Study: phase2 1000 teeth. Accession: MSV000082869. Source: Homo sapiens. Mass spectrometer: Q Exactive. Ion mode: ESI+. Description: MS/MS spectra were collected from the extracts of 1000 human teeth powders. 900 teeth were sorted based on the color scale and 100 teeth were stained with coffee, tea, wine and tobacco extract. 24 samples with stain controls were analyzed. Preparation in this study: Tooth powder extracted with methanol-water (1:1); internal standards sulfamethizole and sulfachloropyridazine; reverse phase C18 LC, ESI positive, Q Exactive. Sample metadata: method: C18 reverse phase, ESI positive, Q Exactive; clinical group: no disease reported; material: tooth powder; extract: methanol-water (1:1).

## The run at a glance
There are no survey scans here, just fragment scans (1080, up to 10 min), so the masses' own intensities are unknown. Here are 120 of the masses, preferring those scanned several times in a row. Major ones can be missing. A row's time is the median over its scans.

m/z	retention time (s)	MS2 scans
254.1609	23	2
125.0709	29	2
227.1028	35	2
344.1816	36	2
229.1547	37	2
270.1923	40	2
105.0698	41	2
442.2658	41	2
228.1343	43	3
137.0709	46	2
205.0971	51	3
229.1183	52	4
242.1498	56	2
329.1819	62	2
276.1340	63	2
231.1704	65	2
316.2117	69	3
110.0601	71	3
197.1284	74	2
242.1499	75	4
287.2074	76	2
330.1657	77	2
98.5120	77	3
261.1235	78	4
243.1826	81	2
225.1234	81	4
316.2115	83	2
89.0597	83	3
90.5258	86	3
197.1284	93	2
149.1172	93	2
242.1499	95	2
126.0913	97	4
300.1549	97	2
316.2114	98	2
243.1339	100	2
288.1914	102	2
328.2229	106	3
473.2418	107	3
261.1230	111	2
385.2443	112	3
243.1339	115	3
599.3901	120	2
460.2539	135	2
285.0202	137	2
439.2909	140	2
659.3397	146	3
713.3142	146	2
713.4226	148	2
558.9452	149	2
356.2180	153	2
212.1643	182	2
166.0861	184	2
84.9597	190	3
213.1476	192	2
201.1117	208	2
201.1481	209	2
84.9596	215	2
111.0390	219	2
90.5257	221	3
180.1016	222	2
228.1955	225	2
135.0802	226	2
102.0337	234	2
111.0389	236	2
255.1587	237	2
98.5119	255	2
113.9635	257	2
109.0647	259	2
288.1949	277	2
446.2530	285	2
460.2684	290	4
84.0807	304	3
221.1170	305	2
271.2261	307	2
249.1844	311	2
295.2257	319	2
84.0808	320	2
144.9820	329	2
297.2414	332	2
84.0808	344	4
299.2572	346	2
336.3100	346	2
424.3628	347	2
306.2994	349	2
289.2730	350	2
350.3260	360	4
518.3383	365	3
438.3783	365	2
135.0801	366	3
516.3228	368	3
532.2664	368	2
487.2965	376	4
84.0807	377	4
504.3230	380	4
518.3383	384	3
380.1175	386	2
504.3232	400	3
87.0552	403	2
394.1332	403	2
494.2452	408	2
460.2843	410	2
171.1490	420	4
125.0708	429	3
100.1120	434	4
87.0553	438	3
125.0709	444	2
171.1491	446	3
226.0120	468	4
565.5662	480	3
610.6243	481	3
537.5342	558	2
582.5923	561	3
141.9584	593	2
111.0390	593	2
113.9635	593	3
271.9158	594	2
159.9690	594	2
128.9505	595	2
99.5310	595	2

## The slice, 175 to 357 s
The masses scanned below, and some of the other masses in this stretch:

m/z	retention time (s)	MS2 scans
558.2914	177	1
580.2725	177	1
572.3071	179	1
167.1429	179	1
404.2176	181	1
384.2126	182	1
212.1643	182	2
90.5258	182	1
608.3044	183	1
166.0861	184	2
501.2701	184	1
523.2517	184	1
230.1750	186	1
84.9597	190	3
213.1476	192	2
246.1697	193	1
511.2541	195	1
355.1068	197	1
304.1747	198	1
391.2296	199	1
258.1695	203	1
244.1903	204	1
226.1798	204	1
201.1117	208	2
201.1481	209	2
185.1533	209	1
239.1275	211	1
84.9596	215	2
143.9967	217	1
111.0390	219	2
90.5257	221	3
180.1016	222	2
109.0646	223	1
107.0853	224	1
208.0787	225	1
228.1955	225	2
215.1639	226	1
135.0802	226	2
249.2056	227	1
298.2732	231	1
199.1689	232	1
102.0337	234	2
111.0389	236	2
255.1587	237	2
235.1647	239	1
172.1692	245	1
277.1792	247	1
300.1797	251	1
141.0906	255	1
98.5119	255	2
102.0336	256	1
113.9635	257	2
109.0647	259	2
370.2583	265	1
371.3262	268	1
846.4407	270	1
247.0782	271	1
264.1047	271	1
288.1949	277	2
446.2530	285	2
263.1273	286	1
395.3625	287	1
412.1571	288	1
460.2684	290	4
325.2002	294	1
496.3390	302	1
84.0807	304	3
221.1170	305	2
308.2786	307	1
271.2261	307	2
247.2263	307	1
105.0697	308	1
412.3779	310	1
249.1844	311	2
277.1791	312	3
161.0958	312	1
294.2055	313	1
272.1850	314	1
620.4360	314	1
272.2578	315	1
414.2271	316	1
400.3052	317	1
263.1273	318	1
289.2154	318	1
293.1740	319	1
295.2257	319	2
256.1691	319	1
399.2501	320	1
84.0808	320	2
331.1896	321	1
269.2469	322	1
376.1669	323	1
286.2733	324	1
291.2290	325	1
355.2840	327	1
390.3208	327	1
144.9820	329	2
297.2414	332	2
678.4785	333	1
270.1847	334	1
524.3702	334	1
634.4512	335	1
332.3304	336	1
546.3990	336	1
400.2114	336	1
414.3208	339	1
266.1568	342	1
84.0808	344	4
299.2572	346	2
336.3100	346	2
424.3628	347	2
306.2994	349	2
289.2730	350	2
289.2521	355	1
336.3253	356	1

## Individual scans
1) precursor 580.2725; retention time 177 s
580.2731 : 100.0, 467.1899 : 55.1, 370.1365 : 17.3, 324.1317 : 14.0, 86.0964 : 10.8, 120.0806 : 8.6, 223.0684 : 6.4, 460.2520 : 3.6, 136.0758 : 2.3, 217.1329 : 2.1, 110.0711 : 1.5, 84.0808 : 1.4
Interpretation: C28H39N5NaO7+; most likely C28H39N5O7 as [M+Na]+. No structure assigned. Confidence 0.95.
Peak assignments:
  580.2731 = C28H39N5NaO7+ (precursor)
  467.1899 = C22H28N4NaO6+ loss of C6H11NO
  460.2520 = C21H35N5NaO5+ loss of C7H4O2
  324.1317 = C16H19N3NaO3+
  223.0684 = C8H12N2NaO4+
  136.0758 = C8H10NO+
  120.0806 = C8H10N+
  86.0964 = C5H12N+
Possible structures for C28H39N5O7 [M+Na]+ (probability):
  CCC(C)C(NC(=O)C1CCCN1C(=O)C(Cc1ccccc1)NC(=O)C(C)NC(=O)C1CCC(=O)N1)C(=O)O (in silico): 10%
  CC(C)CC(NC(=O)C1CCCN1C(=O)C(Cc1ccccc1)NC(=O)C(C)NC(=O)C1CCC(=O)N1)C(=O)O (in silico): 3%
  not listed: 87%

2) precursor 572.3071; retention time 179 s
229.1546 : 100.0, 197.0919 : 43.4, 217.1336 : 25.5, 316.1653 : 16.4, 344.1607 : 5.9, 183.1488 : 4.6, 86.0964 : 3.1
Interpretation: C29H42N5O7+; most likely C29H41N5O7 as [M+H]+. No structure assigned. Confidence 0.98.
Peak assignments:
  344.1607 = C18H22N3O4+
  316.1653 = C17H22N3O3+
  229.1546 = C11H21N2O3+
  217.1336 = C13H17N2O+
  197.0919 = C9H13N2O3+
  183.1488 = C10H19N2O+

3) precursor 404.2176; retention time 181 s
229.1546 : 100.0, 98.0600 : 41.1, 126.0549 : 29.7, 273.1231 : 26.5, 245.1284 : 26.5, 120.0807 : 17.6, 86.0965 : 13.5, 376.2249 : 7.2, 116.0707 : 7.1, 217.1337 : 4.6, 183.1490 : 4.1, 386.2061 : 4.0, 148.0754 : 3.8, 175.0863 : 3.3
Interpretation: C21H30N3O5+; most likely C21H29N3O5 as [M+H]+. No structure assigned. Confidence 0.99.
Peak assignments:
  386.2061 = C21H28N3O4+ loss of H2O
  273.1231 = C15H17N2O3+ loss of C6H13NO2
  245.1284 = C14H17N2O2+ loss of C7H13NO3
  229.1546 = C11H21N2O3+ loss of C10H9NO2
  217.1337 = C13H17N2O+ loss of C8H13NO4
  183.1490 = C10H19N2O+
  126.0549 = C6H8NO2+
  120.0807 = C8H10N+
  116.0707 = C5H10NO2+
  98.0600 = C5H8NO+
  86.0965 = C5H12N+
Possible structures for C21H29N3O5 [M+H]+ (probability):
  CCC(C)C(NC(=O)C1CCCN1C(=O)C(Cc1ccccc1)NC=O)C(=O)O (in silico): 12%
  CC(C)CC(NC(=O)C1CCCN1C(=O)C(Cc1ccccc1)NC=O)C(=O)O (in silico): 8%
  not listed: 80%

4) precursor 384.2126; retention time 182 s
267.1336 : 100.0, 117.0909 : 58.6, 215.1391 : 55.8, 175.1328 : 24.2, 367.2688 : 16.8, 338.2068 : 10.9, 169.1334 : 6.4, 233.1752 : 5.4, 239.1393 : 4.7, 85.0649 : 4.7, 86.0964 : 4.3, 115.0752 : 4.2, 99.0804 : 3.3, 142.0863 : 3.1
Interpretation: C18H30N3O6+; most likely C18H29N3O6 as [M+H]+. No structure assigned. Confidence 0.94.
Peak assignments:
  338.2068 = C17H28N3O4+ loss of CH2O2
  267.1336 = C13H19N2O4+ loss of C5H11NO2
  239.1393 = C12H19N2O3+ loss of C6H11NO3
  233.1752 = C12H25O4+ loss of C6H5N3O2
  215.1391 = C10H19N2O3+ loss of C8H11NO3
  175.1328 = C9H19O3+
  169.1334 = C9H17N2O+
  117.0909 = C6H13O2+
  115.0752 = C6H11O2+
  86.0964 = C5H12N+
  85.0649 = C5H9O+

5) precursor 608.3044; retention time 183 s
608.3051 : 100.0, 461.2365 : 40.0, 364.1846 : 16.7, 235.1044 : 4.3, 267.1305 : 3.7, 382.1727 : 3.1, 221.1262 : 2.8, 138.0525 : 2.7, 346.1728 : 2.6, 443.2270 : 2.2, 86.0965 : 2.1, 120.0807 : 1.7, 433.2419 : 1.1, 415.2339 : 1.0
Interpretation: C30H43N5NaO7+; most likely C30H43N5O7 as [M+Na]+. No structure assigned. Confidence 0.98.
Peak assignments:
  608.3051 = C30H43N5NaO7+ (precursor)
  461.2365 = C21H34N4NaO6+ loss of C9H9NO
  364.1846 = C16H27N3NaO5+
  221.1262 = C10H18N2NaO2+
  138.0525 = C5H9NNaO2+
  120.0807 = C8H10N+
  86.0965 = C5H12N+

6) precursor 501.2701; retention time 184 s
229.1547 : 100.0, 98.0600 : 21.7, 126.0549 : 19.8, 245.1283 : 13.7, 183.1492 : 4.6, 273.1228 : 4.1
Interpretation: Ion formula C26H37N4O6+; adduct and structure open. Confidence 0.98.
Peak assignments:
  273.1228 = C15H17N2O3+
  245.1283 = C14H17N2O2+
  229.1547 = C11H21N2O3+
  183.1492 = C10H19N2O+
  126.0549 = C6H8NO2+
  98.0600 = C5H8NO+

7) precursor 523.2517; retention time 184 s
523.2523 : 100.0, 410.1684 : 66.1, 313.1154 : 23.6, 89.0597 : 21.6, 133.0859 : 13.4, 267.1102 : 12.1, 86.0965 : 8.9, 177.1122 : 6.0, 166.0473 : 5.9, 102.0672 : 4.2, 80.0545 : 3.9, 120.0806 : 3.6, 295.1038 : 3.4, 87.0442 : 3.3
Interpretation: C26H36N4NaO6+; most likely C26H36N4O6 as [M+Na]+. No structure assigned. This ion alone may not settle the call. Confidence 0.91.
Peak assignments:
  523.2523 = C26H36N4NaO6+ (precursor)
  410.1684 = C20H25N3NaO5+ loss of C6H11NO
  267.1102 = C14H16N2NaO2+
  166.0473 = C6H9NNaO3+
  120.0806 = C8H10N+
  87.0442 = C4H7O2+
  86.0965 = C5H12N+

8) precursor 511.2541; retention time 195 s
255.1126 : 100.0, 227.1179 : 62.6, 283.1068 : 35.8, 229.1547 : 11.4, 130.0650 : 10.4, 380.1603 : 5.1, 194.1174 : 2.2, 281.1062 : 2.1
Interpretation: C27H35N4O6+; most likely C27H34N4O6 as [M+H]+. No structure assigned. Confidence 0.95.
Peak assignments:
  380.1603 = C21H22N3O4+ loss of C6H13NO2
  283.1068 = C16H15N2O3+
  255.1126 = C15H15N2O2+
  229.1547 = C11H21N2O3+
  227.1179 = C14H15N2O+
  130.0650 = C9H8N+

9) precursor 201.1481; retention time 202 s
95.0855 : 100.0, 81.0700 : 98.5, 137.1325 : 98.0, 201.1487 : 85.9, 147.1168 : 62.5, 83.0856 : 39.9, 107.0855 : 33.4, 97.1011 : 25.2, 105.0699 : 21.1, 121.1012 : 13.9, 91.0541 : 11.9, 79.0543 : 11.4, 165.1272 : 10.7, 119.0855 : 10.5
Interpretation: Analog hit: Brassylic acid | O=C(O)CCCCCCCCCCCC(=O)O | [M+H-H2O]+ | delta -26.0157 | -C2H2. 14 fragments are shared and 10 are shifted. Ion formula C11H21O3+. The scaffold is a hypothesis.
Peak assignments:
  201.1487 = C11H21O3+ (precursor)
  165.1272 = C11H17O+ loss of 2 H2O
  147.1168 = C11H15+ loss of 3 H2O
  137.1325 = C10H17+ loss of CH2O2 + H2O
  121.1012 = C9H13+
  119.0855 = C9H11+
  107.0855 = C8H11+
  105.0699 = C8H9+
  97.1011 = C7H13+ loss of C4H8O3
  95.0855 = C7H11+ loss of C4H10O3
  91.0541 = C7H7+
  83.0856 = C6H11+ loss of C5H10O3
  81.0700 = C6H9+ loss of C5H12O3
  79.0543 = C6H7+

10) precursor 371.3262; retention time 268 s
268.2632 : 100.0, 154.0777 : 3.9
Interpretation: Ion formula C21H43N2O3+; adduct and structure open. Confidence 0.94.
Peak assignments:
  268.2632 = C17H34NO+ loss of C4H9NO2

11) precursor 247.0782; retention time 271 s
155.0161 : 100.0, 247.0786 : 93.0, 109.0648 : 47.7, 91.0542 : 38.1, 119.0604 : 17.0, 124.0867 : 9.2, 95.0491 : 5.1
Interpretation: [M+H]+ of C14H14O2S, probably 1-methyl-4-(4-methylphenyl)sulfonylbenzene, Cc1ccc(S(=O)(=O)c2ccc(C)cc2)cc1. Confidence 0.73. Likely class: Benzene and substituted derivatives.
Peak assignments:
  247.0786 = C14H15O2S+ (precursor)
  155.0161 = C7H7O2S+ (piece *S(=O)(=O)c1ccc(C)cc1)
  109.0648 = C7H9O+ loss of C7H6OS
  95.0491 = C6H7O+ loss of C8H8OS
  91.0542 = C7H7+ (piece *c1ccc(C)cc1)
Possible structures for C14H14O2S [M+H]+ (probability):
  1-methyl-4-(4-methylphenyl)sulfonylbenzene, Cc1ccc(S(=O)(=O)c2ccc(C)cc2)cc1: 73%
  not listed: 27%

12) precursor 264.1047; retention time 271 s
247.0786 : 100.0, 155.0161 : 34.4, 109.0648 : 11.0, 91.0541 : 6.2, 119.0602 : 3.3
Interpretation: Elutes with scan 11, and the two masses fit one molecule, C14H14O2S, as [M+H]+ there and [M+NH4]+ here. That would make the ion C14H18NO2S+.
Peak assignments:
  247.0786 = C14H15O2S+ loss of NH3
  155.0161 = C7H7O2S+ loss of C7H11N
  109.0648 = C7H9O+ loss of C7H9NOS
  91.0541 = C7H7+ loss of C7H11NO2S

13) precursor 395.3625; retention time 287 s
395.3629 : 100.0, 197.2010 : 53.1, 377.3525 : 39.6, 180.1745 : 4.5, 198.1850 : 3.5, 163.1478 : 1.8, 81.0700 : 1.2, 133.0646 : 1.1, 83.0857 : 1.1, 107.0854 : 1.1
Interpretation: Tentative composition C24H47N2O2+. Confidence 0.78.
Peak assignments:
  395.3629 = C24H47N2O2+ (precursor)
  377.3525 = C24H45N2O+ loss of H2O
  198.1850 = C12H24NO+ loss of C12H23NO
  197.2010 = C12H25N2+ loss of C12H22O2
  180.1745 = C12H22N+

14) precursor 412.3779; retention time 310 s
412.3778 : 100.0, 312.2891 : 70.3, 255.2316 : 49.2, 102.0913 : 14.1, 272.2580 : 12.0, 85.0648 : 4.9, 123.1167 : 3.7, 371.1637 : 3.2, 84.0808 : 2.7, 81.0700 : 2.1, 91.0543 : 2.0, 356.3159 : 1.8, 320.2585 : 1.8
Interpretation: C25H50NO3+; most likely C25H49NO3 as [M+H]+. No structure assigned. Confidence 0.90.
Peak assignments:
  412.3778 = C25H50NO3+ (precursor)
  312.2891 = C19H38NO2+ loss of C6H12O
  272.2580 = C16H34NO2+ loss of C9H16O
  255.2316 = C16H31O2+ loss of C9H19NO
  123.1167 = C9H15+
  102.0913 = C5H12NO+
  85.0648 = C5H9O+
Possible structures for C25H49NO3 [M+H]+ (probability):
  CCCCCCCCCCCCCC(=O)OCCN1C(C)(C)CC(O)CC1(C)C (in silico): 18%
  not listed: 82%

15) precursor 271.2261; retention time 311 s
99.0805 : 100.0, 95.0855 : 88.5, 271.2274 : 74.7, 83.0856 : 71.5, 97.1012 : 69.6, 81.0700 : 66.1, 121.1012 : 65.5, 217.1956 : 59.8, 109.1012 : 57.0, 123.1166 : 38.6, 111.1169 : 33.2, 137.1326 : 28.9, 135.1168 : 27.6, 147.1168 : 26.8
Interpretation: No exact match. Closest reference: 12-Hydroxy lauric acid, O=C(O)CCCCCCCCCCCO ([M+H]+ 217.1798), shifted by +54.0470 (+C4H6). (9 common, 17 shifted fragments) That gives C16H30O3 ([M+H]+). The link is tentative.
Peak assignments:
  271.2274 = C16H31O3+ (precursor)
  217.1956 = C16H25+ loss of 3 H2O
  147.1168 = C11H15+
  137.1326 = C10H17+ loss of C6H14O3
  135.1168 = C10H15+
  123.1166 = C9H15+ loss of C7H16O3
  121.1012 = C9H13+
  111.1169 = C8H15+ loss of C8H16O3
  109.1012 = C8H13+ loss of C8H18O3
  99.0805 = C6H11O+ loss of C10H20O2
  97.1012 = C7H13+ loss of C9H18O3
  95.0855 = C7H11+ loss of C9H20O3
  83.0856 = C6H11+ loss of C10H20O3
  81.0700 = C6H9+ loss of C10H22O3

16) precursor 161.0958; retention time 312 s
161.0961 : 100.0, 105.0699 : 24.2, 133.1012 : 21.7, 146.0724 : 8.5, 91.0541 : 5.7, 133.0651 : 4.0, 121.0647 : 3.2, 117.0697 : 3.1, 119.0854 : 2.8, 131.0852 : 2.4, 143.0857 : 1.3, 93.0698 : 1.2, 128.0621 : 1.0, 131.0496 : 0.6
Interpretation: Ion formula C11H13O+; adduct and structure open. Confidence 1.00.
Peak assignments:
  161.0961 = C11H13O+ (precursor)
  146.0724 = C10H10O+•
  143.0857 = C11H11+ loss of H2O
  133.1012 = C10H13+ loss of CO
  133.0651 = C9H9O+ loss of C2H4
  131.0852 = C10H11+ loss of CH2O
  121.0647 = C8H9O+ loss of C3H4
  119.0854 = C9H11+ loss of C2H2O
  117.0697 = C9H9+ loss of C2H4O
  105.0699 = C8H9+ loss of C3H4O
  93.0698 = C7H9+ loss of C4H4O
  91.0541 = C7H7+ loss of C4H6O

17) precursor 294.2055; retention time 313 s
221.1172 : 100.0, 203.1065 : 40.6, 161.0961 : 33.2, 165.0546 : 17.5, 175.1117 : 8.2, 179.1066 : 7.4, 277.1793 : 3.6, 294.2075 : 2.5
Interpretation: Ion formula C17H28NO3+; adduct and structure open. Confidence 1.00.
Peak assignments:
  294.2075 = C17H28NO3+ (precursor)
  221.1172 = C13H17O3+ loss of C4H11N
  179.1066 = C11H15O2+ loss of C6H13NO
  175.1117 = C12H15O+ loss of C5H13NO2
  165.0546 = C9H9O3+ loss of C8H19N
  161.0961 = C11H13O+ loss of C6H15NO2

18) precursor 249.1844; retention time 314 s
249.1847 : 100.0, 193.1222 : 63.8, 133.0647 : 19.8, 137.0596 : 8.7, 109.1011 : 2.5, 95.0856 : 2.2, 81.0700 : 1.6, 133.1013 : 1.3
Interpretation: Ion formula C16H25O2+; adduct and structure open. Confidence 1.00.
Peak assignments:
  249.1847 = C16H25O2+ (precursor)
  193.1222 = C12H17O2+ loss of C4H8
  137.0596 = C8H9O2+ loss of C8H16
  133.0647 = C9H9O+ loss of C7H16O

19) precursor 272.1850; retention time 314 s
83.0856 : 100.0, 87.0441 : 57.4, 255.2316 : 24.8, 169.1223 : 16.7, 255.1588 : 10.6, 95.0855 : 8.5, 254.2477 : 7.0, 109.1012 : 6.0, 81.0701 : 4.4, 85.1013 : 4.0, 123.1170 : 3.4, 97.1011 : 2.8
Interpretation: Ion formula C14H26NO4+; adduct and structure open. Confidence 1.00.
Peak assignments:
  255.1588 = C14H23O4+ loss of NH3
  169.1223 = C10H17O2+ loss of C4H9NO2
  109.1012 = C8H13+ loss of C6H13NO4
  95.0855 = C7H11+ loss of C7H15NO4
  87.0441 = C4H7O2+ loss of C10H19NO2
  85.1013 = C6H13+ loss of C8H13NO4
  83.0856 = C6H11+ loss of C8H15NO4
  81.0701 = C6H9+ loss of C8H17NO4

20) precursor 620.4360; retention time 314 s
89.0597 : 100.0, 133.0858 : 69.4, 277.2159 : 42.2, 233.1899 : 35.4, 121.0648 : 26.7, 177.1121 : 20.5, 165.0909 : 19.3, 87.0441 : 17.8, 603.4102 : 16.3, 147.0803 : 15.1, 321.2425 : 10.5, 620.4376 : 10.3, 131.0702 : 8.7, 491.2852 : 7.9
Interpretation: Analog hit: Nonoxynol-9 | CCCCCCCCCc1ccc(OCCOCCOCCOCCOCCOCCOCCOCCOCCO)cc1 | [M+NH4]+ | delta -14.0157 | -CH2. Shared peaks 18, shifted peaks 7. Ion C32H62NO10+, neutral C32H58O10. Most simply one CH2 fewer (demethylated form or lower homolog), position undetermined. The link is tentative.
Peak assignments:
  620.4376 = C32H62NO10+ (precursor)
  603.4102 = C32H59O10+ loss of NH3
  491.2852 = C24H43O10+ loss of C8H19N
  321.2425 = C20H33O3+
  277.2159 = C18H29O2+
  233.1899 = C16H25O+
  177.1121 = C8H17O4+
  165.0909 = C10H13O2+
  147.0803 = C10H11O+
  133.0858 = C6H13O3+
  131.0702 = C6H11O3+
  121.0648 = C8H9O+
  89.0597 = C4H9O2+
  87.0441 = C4H7O2+

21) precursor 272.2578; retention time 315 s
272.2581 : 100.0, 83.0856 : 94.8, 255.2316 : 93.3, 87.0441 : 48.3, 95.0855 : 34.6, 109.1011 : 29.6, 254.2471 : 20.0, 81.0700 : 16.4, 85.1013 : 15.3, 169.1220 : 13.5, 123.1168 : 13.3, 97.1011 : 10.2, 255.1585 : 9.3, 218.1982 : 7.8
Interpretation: Ion formula C16H34NO2+; adduct and structure open. Confidence 1.00.
Peak assignments:
  272.2581 = C16H34NO2+ (precursor)
  255.2316 = C16H31O2+ loss of NH3
  254.2471 = C16H32NO+ loss of H2O
  123.1168 = C9H15+
  109.1011 = C8H13+
  97.1011 = C7H13+ loss of C9H21NO2
  95.0855 = C7H11+
  87.0441 = C4H7O2+ loss of C12H27N
  85.1013 = C6H13+ loss of C10H21NO2
  83.0856 = C6H11+ loss of C10H23NO2
  81.0700 = C6H9+

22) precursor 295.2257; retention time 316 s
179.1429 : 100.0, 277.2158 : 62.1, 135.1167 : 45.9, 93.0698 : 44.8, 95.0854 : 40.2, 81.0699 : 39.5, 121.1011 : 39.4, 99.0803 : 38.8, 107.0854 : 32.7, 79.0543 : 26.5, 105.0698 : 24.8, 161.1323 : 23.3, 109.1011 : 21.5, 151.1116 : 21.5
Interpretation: FA 18:3;O, C18H30O3, [M+H]+ (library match).
Peak assignments:
  277.2158 = C18H29O2+ loss of H2O
  179.1429 = C12H19O+ loss of C6H12O2
  161.1323 = C12H17+ loss of C6H14O3
  151.1116 = C10H15O+ loss of C8H16O2
  135.1167 = C10H15+ loss of C8H16O3
  121.1011 = C9H13+ loss of C9H18O3
  109.1011 = C8H13+ loss of C10H18O3
  107.0854 = C8H11+ loss of C10H20O3
  105.0698 = C8H9+ loss of C10H22O3
  99.0803 = C6H11O+ loss of C12H20O2
  95.0854 = C7H11+
  93.0698 = C7H9+
  81.0699 = C6H9+
  79.0543 = C6H7+

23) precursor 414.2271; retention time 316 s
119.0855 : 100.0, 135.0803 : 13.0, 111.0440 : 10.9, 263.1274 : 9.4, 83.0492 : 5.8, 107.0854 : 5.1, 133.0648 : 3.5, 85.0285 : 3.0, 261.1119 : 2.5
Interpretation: Ion formula C24H32NO5+; adduct and structure open. Confidence 0.96.
Peak assignments:
  263.1274 = C15H19O4+ loss of C9H13NO
  135.0803 = C9H11O+
  119.0855 = C9H11+
  111.0440 = C6H7O2+
  107.0854 = C8H11+
  83.0492 = C5H7O+

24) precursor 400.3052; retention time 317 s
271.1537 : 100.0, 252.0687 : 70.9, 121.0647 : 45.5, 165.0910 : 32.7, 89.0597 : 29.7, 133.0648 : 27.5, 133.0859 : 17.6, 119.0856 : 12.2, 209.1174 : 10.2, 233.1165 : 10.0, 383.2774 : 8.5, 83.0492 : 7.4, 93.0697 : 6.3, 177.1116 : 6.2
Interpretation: C22H42NO5+; most likely C22H38O5 as [M+NH4]+. No structure assigned. Confidence 0.99.
Peak assignments:
  383.2774 = C22H39O5+ loss of NH3
  271.1537 = C14H23O5+ loss of C8H19N
  209.1174 = C12H17O3+
  165.0910 = C10H13O2+
  133.0648 = C9H9O+
  121.0647 = C8H9O+
  119.0856 = C9H11+
  93.0697 = C7H9+
  83.0492 = C5H7O+
Possible structures for C22H38O5 [M+NH4]+ (probability):
  Triton X-45(n=4), CC(C)(C)CC(C)(C)c1ccc(OCCOCCOCCOCCO)cc1: 48%
  not listed: 52%

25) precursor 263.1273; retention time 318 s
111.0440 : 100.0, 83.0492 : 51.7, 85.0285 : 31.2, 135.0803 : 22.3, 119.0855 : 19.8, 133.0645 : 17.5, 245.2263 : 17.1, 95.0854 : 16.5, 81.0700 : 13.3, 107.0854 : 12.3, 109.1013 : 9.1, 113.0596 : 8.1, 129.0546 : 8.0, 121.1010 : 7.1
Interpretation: Ion formula C15H19O4+; adduct and structure open. Confidence 0.99.
Peak assignments:
  135.0803 = C9H11O+ loss of C6H8O3
  133.0645 = C9H9O+ loss of C6H10O3
  129.0546 = C6H9O3+ loss of C9H10O
  121.1010 = C9H13+ loss of C6H6O4
  119.0855 = C9H11+ loss of C6H8O4
  113.0596 = C6H9O2+ loss of C9H10O2
  111.0440 = C6H7O2+ loss of C9H12O2
  109.1013 = C8H13+ loss of C7H6O4
  107.0854 = C8H11+ loss of C7H8O4
  95.0854 = C7H11+ loss of C8H8O4
  85.0285 = C4H5O2+ loss of C11H14O2
  83.0492 = C5H7O+ loss of C10H12O3
  81.0700 = C6H9+ loss of C9H10O4

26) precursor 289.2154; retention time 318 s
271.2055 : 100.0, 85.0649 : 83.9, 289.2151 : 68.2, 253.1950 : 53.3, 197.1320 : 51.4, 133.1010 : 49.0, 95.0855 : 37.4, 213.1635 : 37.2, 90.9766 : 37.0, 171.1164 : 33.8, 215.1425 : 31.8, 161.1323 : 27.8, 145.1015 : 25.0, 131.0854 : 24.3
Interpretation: Ion formula C19H29O2+; adduct and structure open. Confidence 1.00.
Peak assignments:
  289.2151 = C19H29O2+ (precursor)
  271.2055 = C19H27O+ loss of H2O
  253.1950 = C19H25+ loss of 2 H2O
  215.1425 = C15H19O+ loss of C4H10O
  213.1635 = C16H21+ loss of C3H8O2
  171.1164 = C13H15+ loss of C6H14O2
  161.1323 = C12H17+ loss of C7H12O2
  145.1015 = C11H13+ loss of C8H16O2
  133.1010 = C10H13+ loss of C9H16O2
  131.0854 = C10H11+ loss of C9H18O2
  95.0855 = C7H11+ loss of C12H18O2
  85.0649 = C5H9O+

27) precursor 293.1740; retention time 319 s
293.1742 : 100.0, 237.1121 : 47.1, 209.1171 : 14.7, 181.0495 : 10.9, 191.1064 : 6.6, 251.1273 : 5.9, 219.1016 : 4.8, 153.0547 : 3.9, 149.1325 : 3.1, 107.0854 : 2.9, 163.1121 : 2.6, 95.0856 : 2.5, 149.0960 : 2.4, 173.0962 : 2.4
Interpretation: Ion formula C17H25O4+; adduct and structure open. Confidence 0.99.
Peak assignments:
  293.1742 = C17H25O4+ (precursor)
  251.1273 = C14H19O4+ loss of C3H6
  237.1121 = C13H17O4+ loss of C4H8
  219.1016 = C13H15O3+ loss of C4H10O
  209.1171 = C12H17O3+ loss of C5H8O
  191.1064 = C12H15O2+ loss of C5H10O2
  181.0495 = C9H9O4+ loss of C8H16
  173.0962 = C12H13O+ loss of C5H12O3
  163.1121 = C11H15O+ loss of C6H10O3
  153.0547 = C8H9O3+ loss of C9H16O
  149.1325 = C11H17+ loss of C6H8O4
  149.0960 = C10H13O+ loss of C7H12O3
  107.0854 = C8H11+ loss of C9H14O4
  95.0856 = C7H11+ loss of C10H14O4

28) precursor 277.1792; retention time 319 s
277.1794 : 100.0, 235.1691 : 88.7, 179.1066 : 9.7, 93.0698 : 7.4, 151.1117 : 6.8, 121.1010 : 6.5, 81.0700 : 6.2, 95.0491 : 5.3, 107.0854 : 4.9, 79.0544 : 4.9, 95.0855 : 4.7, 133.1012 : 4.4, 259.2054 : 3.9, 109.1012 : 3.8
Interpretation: Ion formula C17H25O3+; adduct and structure open. Confidence 0.99.
Peak assignments:
  277.1794 = C17H25O3+ (precursor)
  235.1691 = C15H23O2+ loss of C2H2O
  179.1066 = C11H15O2+ loss of C6H10O
  151.1117 = C10H15O+ loss of C7H10O2
  133.1012 = C10H13+ loss of C7H12O3
  121.1010 = C9H13+ loss of C8H12O3
  109.1012 = C8H13+ loss of C9H12O3
  107.0854 = C8H11+ loss of C9H14O3
  95.0855 = C7H11+ loss of C10H14O3
  95.0491 = C6H7O+ loss of C11H18O2
  93.0698 = C7H9+ loss of C10H16O3
  81.0700 = C6H9+ loss of C11H16O3
  79.0544 = C6H7+ loss of C11H18O3

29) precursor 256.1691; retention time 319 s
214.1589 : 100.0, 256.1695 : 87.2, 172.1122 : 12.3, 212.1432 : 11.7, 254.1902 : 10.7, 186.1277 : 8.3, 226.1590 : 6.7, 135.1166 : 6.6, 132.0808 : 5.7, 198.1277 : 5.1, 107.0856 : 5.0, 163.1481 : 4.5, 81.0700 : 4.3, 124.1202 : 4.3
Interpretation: Ion formula C17H22NO+; adduct and structure open. Confidence 0.99.
Peak assignments:
  256.1695 = C17H22NO+ (precursor)
  226.1590 = C16H20N+ loss of CH2O
  214.1589 = C15H20N+ loss of C2H2O
  212.1432 = C15H18N+ loss of C2H4O
  198.1277 = C14H16N+ loss of C3H6O
  186.1277 = C13H16N+ loss of C4H6O
  172.1122 = C12H14N+ loss of C5H8O
  163.1481 = C12H19+ loss of C5H3NO
  135.1166 = C10H15+ loss of C7H7NO
  132.0808 = C9H10N+ loss of C8H12O
  107.0856 = C8H11+ loss of C9H11NO
  81.0700 = C6H9+ loss of C11H13NO

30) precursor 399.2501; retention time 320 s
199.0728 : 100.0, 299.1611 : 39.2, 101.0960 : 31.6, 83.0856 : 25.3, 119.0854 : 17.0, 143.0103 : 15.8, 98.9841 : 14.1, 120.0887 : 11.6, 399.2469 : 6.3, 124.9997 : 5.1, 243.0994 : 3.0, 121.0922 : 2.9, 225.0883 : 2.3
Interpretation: [M+H]+, C18H39O7P, CCCCOCCOP(=O)(OCCOCCCC)OCCOCCCC, Tri(butoxyethyl)phosphate [level 2] Isomers are not excluded.
Peak assignments:
  399.2469 = C18H40O7P+ (precursor)
  299.1611 = C12H28O6P+ (piece *OP(=O)(OCCOCCCC)OCCOCCCC)
  243.0994 = C8H20O6P+ loss of C10H20O
  225.0883 = C8H18O5P+ loss of C10H22O2
  199.0728 = C6H16O5P+
  143.0103 = C2H8O5P+
  124.9997 = C2H6O4P+
  101.0960 = C6H13O+ (piece *CCOCCCC)
  98.9841 = H4O4P+
  83.0856 = C6H11+

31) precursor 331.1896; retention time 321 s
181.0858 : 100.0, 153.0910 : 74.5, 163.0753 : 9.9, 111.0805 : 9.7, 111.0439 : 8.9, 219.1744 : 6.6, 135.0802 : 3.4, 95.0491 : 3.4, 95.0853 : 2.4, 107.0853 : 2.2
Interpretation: Ion formula C20H27O4+; adduct and structure open. Confidence 0.99.
Peak assignments:
  219.1744 = C15H23O+ loss of C5H4O3
  181.0858 = C10H13O3+ loss of C10H14O
  163.0753 = C10H11O2+ loss of C10H16O2
  153.0910 = C9H13O2+ loss of C11H14O2
  111.0805 = C7H11O+
  111.0439 = C6H7O2+

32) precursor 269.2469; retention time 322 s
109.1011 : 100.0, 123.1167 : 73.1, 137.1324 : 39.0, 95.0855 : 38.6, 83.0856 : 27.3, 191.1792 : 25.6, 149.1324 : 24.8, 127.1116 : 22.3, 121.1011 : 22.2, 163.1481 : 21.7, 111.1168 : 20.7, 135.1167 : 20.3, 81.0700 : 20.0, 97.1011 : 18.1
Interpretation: Ion formula C17H33O2+; adduct and structure open. Confidence 1.00.
Peak assignments:
  191.1792 = C14H23+
  137.1324 = C10H17+ loss of C7H16O2
  135.1167 = C10H15+
  127.1116 = C8H15O+ loss of C9H18O
  123.1167 = C9H15+ loss of C8H18O2
  121.1011 = C9H13+
  111.1168 = C8H15+ loss of C9H18O2
  109.1011 = C8H13+ loss of C9H20O2
  97.1011 = C7H13+ loss of C10H20O2
  95.0855 = C7H11+ loss of C10H22O2
  83.0856 = C6H11+ loss of C11H22O2
  81.0700 = C6H9+ loss of C11H24O2

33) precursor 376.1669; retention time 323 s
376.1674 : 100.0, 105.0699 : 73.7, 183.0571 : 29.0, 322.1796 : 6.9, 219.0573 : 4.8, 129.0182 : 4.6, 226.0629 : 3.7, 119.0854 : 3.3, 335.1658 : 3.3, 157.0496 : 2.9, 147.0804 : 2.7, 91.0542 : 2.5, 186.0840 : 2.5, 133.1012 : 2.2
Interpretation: Ion formula C21H27ClNO3+; adduct and structure open. Confidence 0.92.
Peak assignments:
  376.1674 = C21H27ClNO3+ (precursor)
  322.1796 = C21H24NO2+
  226.0629 = C11H13ClNO2+ loss of C10H14O
  219.0573 = C13H12ClO+ loss of C8H15NO2
  183.0571 = C10H12ClO+ loss of C11H15NO2
  119.0854 = C9H11+
  105.0699 = C8H9+

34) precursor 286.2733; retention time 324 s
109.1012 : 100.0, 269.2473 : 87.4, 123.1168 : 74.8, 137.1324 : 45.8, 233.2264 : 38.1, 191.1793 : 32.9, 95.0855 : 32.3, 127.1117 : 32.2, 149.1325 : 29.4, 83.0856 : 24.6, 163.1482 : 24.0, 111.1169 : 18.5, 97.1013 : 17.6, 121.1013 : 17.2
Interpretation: C17H36NO2+; most likely C17H32O2 as [M+NH4]+. No structure assigned. Confidence 0.95.
Peak assignments:
  269.2473 = C17H33O2+ loss of NH3
  233.2264 = C17H29+ loss of 2 H2O + NH3
  191.1793 = C14H23+
  149.1325 = C11H17+
  137.1324 = C10H17+
  127.1117 = C8H15O+ loss of C9H21NO
  123.1168 = C9H15+
  121.1013 = C9H13+
  111.1169 = C8H15+ loss of C9H21NO2
  109.1012 = C8H13+
  97.1013 = C7H13+ loss of C10H23NO2
  95.0855 = C7H11+
  83.0856 = C6H11+

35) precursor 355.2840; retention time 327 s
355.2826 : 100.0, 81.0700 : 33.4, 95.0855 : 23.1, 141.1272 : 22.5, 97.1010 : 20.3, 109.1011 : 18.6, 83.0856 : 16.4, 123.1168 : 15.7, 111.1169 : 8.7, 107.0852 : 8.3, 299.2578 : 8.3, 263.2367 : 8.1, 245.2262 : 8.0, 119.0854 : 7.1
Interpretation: Ion formula C21H39O4+; adduct and structure open. Confidence 1.00.
Peak assignments:
  355.2826 = C21H39O4+ (precursor)
  299.2578 = C18H35O3+ loss of C3H4O
  263.2367 = C18H31O+ loss of C3H8O3
  245.2262 = C18H29+
  141.1272 = C9H17O+
  123.1168 = C9H15+
  119.0854 = C9H11+
  111.1169 = C8H15+
  109.1011 = C8H13+
  107.0852 = C8H11+
  97.1010 = C7H13+
  95.0855 = C7H11+
  83.0856 = C6H11+
  81.0700 = C6H9+

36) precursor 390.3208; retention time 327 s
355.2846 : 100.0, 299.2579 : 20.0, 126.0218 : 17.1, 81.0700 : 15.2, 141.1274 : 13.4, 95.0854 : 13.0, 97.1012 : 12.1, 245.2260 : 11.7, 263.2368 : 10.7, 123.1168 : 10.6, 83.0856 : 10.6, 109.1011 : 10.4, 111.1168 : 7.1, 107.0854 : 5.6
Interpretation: Probably MG 18:1;O, C21H40O5, as [M+NH4]+. Confidence 0.73.
Peak assignments:
  355.2846 = C21H39O4+ loss of H2O + NH3
  299.2579 = C18H35O3+ loss of C3H9NO2
  263.2368 = C18H31O+
  245.2260 = C18H29+
  141.1274 = C9H17O+
  123.1168 = C9H15+
  111.1168 = C8H15+
  109.1011 = C8H13+
  107.0854 = C8H11+
  97.1012 = C7H13+
  95.0854 = C7H11+
  83.0856 = C6H11+
  81.0700 = C6H9+

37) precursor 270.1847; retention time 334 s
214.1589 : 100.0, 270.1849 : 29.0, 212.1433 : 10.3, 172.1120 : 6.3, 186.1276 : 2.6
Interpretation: C18H24NO+; most likely C18H23NO as [M+H]+. No structure assigned. Confidence 0.88.
Peak assignments:
  270.1849 = C18H24NO+ (precursor)
  214.1589 = C15H20N+ loss of C3H4O
  212.1433 = C15H18N+ loss of C3H6O
  172.1120 = C12H14N+ loss of C6H10O

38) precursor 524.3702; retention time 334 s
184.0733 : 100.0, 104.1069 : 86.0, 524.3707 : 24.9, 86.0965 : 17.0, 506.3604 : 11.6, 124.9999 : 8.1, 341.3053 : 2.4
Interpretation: [M+H]+ of LPC 18:0, C26H54NO7P (rule-based lipid annotation).
Peak assignments:
  524.3707 = C26H55NO7P+ (precursor)
  506.3604 = C26H53NO6P+ loss of H2O
  184.0733 = C5H15NO4P+
  124.9999 = C2H6O4P+
  104.1069 = C5H14NO+
  86.0965 = C5H12N+

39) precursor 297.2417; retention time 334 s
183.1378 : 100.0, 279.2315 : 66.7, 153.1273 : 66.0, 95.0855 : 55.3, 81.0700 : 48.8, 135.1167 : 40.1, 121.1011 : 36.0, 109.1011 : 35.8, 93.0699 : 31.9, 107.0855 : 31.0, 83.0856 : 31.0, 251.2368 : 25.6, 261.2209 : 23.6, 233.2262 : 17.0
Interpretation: C18H33O3+; most likely C18H32O3 as [M+H]+. No structure assigned. Confidence 0.81.
Peak assignments:
  279.2315 = C18H31O2+ loss of H2O
  261.2209 = C18H29O+ loss of 2 H2O
  251.2368 = C17H31O+ loss of CH2O2
  233.2262 = C17H29+ loss of CH2O2 + H2O
  183.1378 = C11H19O2+ loss of C7H14O
  153.1273 = C10H17O+ loss of C8H16O2
  135.1167 = C10H15+ loss of C8H18O3
  121.1011 = C9H13+ loss of C9H20O3
  109.1011 = C8H13+ loss of C10H20O3
  107.0855 = C8H11+ loss of C10H22O3
  95.0855 = C7H11+
  93.0699 = C7H9+
  83.0856 = C6H11+
  81.0700 = C6H9+

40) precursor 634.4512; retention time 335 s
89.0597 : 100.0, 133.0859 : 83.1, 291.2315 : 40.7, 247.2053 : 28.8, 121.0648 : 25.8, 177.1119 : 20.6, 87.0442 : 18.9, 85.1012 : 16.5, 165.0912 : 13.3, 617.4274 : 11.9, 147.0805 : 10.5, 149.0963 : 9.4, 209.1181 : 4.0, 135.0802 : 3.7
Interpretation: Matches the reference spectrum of Nonoxynol-9. Formula C33H60O10, ion [M+NH4]+, structure CCCCCCCCCc1ccc(OCCOCCOCCOCCOCCOCCOCCOCCOCCO)cc1.
Peak assignments:
  617.4274 = C33H61O10+ loss of NH3
  291.2315 = C19H31O2+ (piece *CCOCCOc1ccc(CCCCCCCCC)cc1)
  247.2053 = C17H27O+ (piece *CCOc1ccc(CCCCCCCCC)cc1)
  209.1181 = C12H17O3+
  177.1119 = C8H17O4+ (piece *CCOCCOCCOCCO)
  165.0912 = C10H13O2+
  149.0963 = C10H13O+
  147.0805 = C10H11O+
  135.0802 = C9H11O+
  133.0859 = C6H13O3+ (piece *CCOCCOCCO)
  121.0648 = C8H9O+
  89.0597 = C4H9O2+ (piece *CCOCCO)
  87.0442 = C4H7O2+
  85.1012 = C6H13+ (piece *CCCCCC)

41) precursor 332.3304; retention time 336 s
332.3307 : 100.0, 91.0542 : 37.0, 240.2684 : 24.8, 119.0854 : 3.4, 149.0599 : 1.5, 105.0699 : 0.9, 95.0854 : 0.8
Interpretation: Ion formula C23H42N+; adduct and structure open. Confidence 1.00.
Peak assignments:
  332.3307 = C23H42N+ (precursor)
  240.2684 = C16H34N+ loss of C7H8
  119.0854 = C9H11+
  91.0542 = C7H7+

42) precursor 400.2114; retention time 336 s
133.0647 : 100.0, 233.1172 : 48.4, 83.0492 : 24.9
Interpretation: C23H30NO5+; most likely C23H26O5 as [M+NH4]+. No structure assigned. Confidence 0.95.
Peak assignments:
  233.1172 = C14H17O3+ loss of C9H13NO2
  133.0647 = C9H9O+
  83.0492 = C5H7O+

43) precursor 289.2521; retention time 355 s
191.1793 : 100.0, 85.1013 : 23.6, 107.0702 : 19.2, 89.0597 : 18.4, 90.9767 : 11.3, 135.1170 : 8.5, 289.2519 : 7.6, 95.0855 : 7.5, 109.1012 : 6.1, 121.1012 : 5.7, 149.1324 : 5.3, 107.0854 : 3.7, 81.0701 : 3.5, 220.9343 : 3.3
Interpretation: Ion formula C20H33O+; adduct and structure open. Confidence 1.00.
Peak assignments:
  289.2519 = C20H33O+ (precursor)
  191.1793 = C14H23+ loss of C6H10O
  149.1324 = C11H17+ loss of C9H16O
  135.1170 = C10H15+ loss of C10H18O
  121.1012 = C9H13+ loss of C11H20O
  109.1012 = C8H13+ loss of C12H20O
  95.0855 = C7H11+ loss of C13H22O
  85.1013 = C6H13+

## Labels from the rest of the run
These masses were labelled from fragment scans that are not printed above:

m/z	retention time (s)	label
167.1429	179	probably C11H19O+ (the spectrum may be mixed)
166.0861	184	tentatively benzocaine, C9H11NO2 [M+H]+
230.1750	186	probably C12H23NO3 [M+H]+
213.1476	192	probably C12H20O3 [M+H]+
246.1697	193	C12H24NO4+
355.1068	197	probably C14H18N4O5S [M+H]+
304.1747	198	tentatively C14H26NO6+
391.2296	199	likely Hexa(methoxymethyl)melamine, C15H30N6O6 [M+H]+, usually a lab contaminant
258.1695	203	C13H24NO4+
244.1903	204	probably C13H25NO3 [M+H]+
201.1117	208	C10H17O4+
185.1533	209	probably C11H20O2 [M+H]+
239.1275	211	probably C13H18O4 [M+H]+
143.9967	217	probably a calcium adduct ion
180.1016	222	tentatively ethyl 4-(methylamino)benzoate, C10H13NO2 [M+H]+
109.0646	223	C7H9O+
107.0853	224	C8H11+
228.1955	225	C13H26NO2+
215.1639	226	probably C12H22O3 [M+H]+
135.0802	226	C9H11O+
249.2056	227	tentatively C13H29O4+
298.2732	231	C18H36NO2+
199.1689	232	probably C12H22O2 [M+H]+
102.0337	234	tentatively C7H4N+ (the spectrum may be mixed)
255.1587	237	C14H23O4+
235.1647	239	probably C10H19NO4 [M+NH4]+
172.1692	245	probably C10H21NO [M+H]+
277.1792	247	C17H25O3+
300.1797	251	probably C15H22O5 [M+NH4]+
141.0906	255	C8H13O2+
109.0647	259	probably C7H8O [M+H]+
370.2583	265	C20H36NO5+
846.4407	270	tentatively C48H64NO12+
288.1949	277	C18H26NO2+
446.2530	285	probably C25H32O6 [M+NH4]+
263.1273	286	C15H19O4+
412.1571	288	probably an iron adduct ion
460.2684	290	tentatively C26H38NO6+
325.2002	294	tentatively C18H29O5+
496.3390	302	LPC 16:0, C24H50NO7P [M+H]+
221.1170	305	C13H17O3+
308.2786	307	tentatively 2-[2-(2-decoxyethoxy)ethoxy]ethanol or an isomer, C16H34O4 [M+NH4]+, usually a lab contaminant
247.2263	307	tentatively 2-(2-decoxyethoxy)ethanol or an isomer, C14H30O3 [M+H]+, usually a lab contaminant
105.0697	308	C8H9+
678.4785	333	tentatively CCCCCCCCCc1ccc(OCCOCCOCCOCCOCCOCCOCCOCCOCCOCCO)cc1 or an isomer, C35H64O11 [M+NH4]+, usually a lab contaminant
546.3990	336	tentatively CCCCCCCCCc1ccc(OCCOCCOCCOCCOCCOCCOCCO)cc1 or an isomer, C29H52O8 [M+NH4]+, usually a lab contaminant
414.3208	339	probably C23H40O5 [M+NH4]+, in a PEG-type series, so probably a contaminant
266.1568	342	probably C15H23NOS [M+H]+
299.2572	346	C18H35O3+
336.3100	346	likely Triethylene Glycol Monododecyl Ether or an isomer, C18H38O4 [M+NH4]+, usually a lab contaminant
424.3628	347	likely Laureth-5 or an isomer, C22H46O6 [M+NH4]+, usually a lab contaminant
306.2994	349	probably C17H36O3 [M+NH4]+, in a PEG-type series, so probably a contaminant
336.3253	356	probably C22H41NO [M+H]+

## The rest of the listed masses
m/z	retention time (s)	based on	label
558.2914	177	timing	probably [M+H]+ of the molecule that gives 580.2725 (C28H39N5O7)
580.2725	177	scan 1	probably C28H39N5O7 [M+Na]+
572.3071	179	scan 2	probably C29H41N5O7 [M+H]+
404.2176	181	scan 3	probably C21H29N3O5 [M+H]+
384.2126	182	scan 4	probably C18H29N3O6 [M+H]+
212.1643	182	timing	probably [M+H-H2O]+ of the molecule that gives 230.1750 (C12H23NO3)
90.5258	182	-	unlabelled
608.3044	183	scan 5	probably C30H43N5O7 [M+Na]+
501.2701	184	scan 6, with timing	probably [M+H]+ of the molecule that gives 523.2517 (C26H36N4O6)
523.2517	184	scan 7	probably C26H36N4O6 [M+Na]+
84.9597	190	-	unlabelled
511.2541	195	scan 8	probably C27H34N4O6 [M+H]+
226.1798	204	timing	probably [M+H-H2O]+ of the molecule that gives 244.1903 (C13H25NO3)
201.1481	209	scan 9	C11H21O3+
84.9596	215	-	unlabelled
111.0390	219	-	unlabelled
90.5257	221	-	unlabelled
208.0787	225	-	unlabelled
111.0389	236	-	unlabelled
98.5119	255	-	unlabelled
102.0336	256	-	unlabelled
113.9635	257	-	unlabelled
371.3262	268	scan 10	C21H43N2O3+
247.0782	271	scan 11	likely 1-methyl-4-(4-methylphenyl)sulfonylbenzene, C14H14O2S [M+H]+, usually a lab contaminant
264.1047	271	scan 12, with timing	probably [M+NH4]+ of the molecule that gives 247.0782 (likely 1-methyl-4-(4-methylphenyl)sulfonylbenzene), usually a lab contaminant
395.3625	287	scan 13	tentatively C24H47N2O2+
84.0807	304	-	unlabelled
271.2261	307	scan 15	probably C16H30O3 [M+H]+
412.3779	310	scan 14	probably C25H49NO3 [M+H]+
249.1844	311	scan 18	C16H25O2+
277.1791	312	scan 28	C17H25O3+
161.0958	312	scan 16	C11H13O+
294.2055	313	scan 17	C17H28NO3+
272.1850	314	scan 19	C14H26NO4+
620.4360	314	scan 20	probably C32H58O10 [M+NH4]+
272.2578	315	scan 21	C16H34NO2+
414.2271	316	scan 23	C24H32NO5+
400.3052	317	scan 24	probably C22H38O5 [M+NH4]+
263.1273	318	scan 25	C15H19O4+
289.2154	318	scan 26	C19H29O2+
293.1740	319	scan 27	C17H25O4+
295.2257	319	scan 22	putatively FA 18:3;O, C18H30O3 [M+H]+
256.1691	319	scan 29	C17H22NO+
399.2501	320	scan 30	putatively Tri(butoxyethyl)phosphate, C18H39O7P [M+H]+, usually a lab contaminant
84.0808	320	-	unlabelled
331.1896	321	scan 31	C20H27O4+
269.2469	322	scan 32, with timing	probably [M+H]+ of the molecule that gives 286.2733 (C17H32O2)
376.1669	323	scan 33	C21H27ClNO3+
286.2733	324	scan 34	probably C17H32O2 [M+NH4]+
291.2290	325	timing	probably [M+Na]+ of the molecule that gives 286.2733 (C17H32O2)
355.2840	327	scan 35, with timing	probably [M+H-H2O]+ of the molecule that gives 390.3208 (likely MG 18:1;O)
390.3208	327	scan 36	likely MG 18:1;O, C21H40O5 [M+NH4]+
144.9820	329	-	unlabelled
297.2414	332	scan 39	probably C18H32O3 [M+H]+
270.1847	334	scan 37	probably C18H23NO [M+H]+
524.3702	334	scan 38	LPC 18:0, C26H54NO7P [M+H]+
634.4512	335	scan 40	putatively Nonoxynol-9, C33H60O10 [M+NH4]+, usually a lab contaminant
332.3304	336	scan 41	C23H42N+
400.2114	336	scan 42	probably C23H26O5 [M+NH4]+
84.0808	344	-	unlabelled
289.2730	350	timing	probably [M+H]+ of the molecule that gives 306.2994 (C17H36O3), in a PEG-type series, so probably a contaminant
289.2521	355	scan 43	C20H33O+

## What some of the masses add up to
- At 177 s, 2 masses probably come from one molecule, C28H39N5O7: 580.2725 [M+Na]+ and 558.2914 [M+H]+.
- At 184 s, 2 masses probably come from one molecule, C26H36N4O6: 523.2517 [M+Na]+ and 501.2701 [M+H]+.
- At 186 s, 2 masses probably come from one molecule, C12H23NO3: 230.1750 [M+H]+ and 212.1643 [M+H-H2O]+.
- At 204 s, 2 masses probably come from one molecule, C13H25NO3: 244.1903 [M+H]+ and 226.1798 [M+H-H2O]+.
- At 271 s, 2 masses probably come from one molecule, likely 1-methyl-4-(4-methylphenyl)sulfonylbenzene (C14H14O2S), usually a lab contaminant: 247.0782 [M+H]+ and 264.1047 [M+NH4]+.
- At 324 s, 3 masses probably come from one molecule, C17H32O2: 286.2733 [M+NH4]+, 269.2469 [M+H]+ and 291.2290 [M+Na]+.
- At 327 s, 2 masses probably come from one molecule, likely MG 18:1;O (C21H40O5): 390.3208 [M+NH4]+ and 355.2840 [M+H-H2O]+.
- At 349 s, 2 masses probably come from one molecule, C17H36O3, in a PEG-type series, so probably a contaminant: 306.2994 [M+NH4]+ and 289.2730 [M+H]+.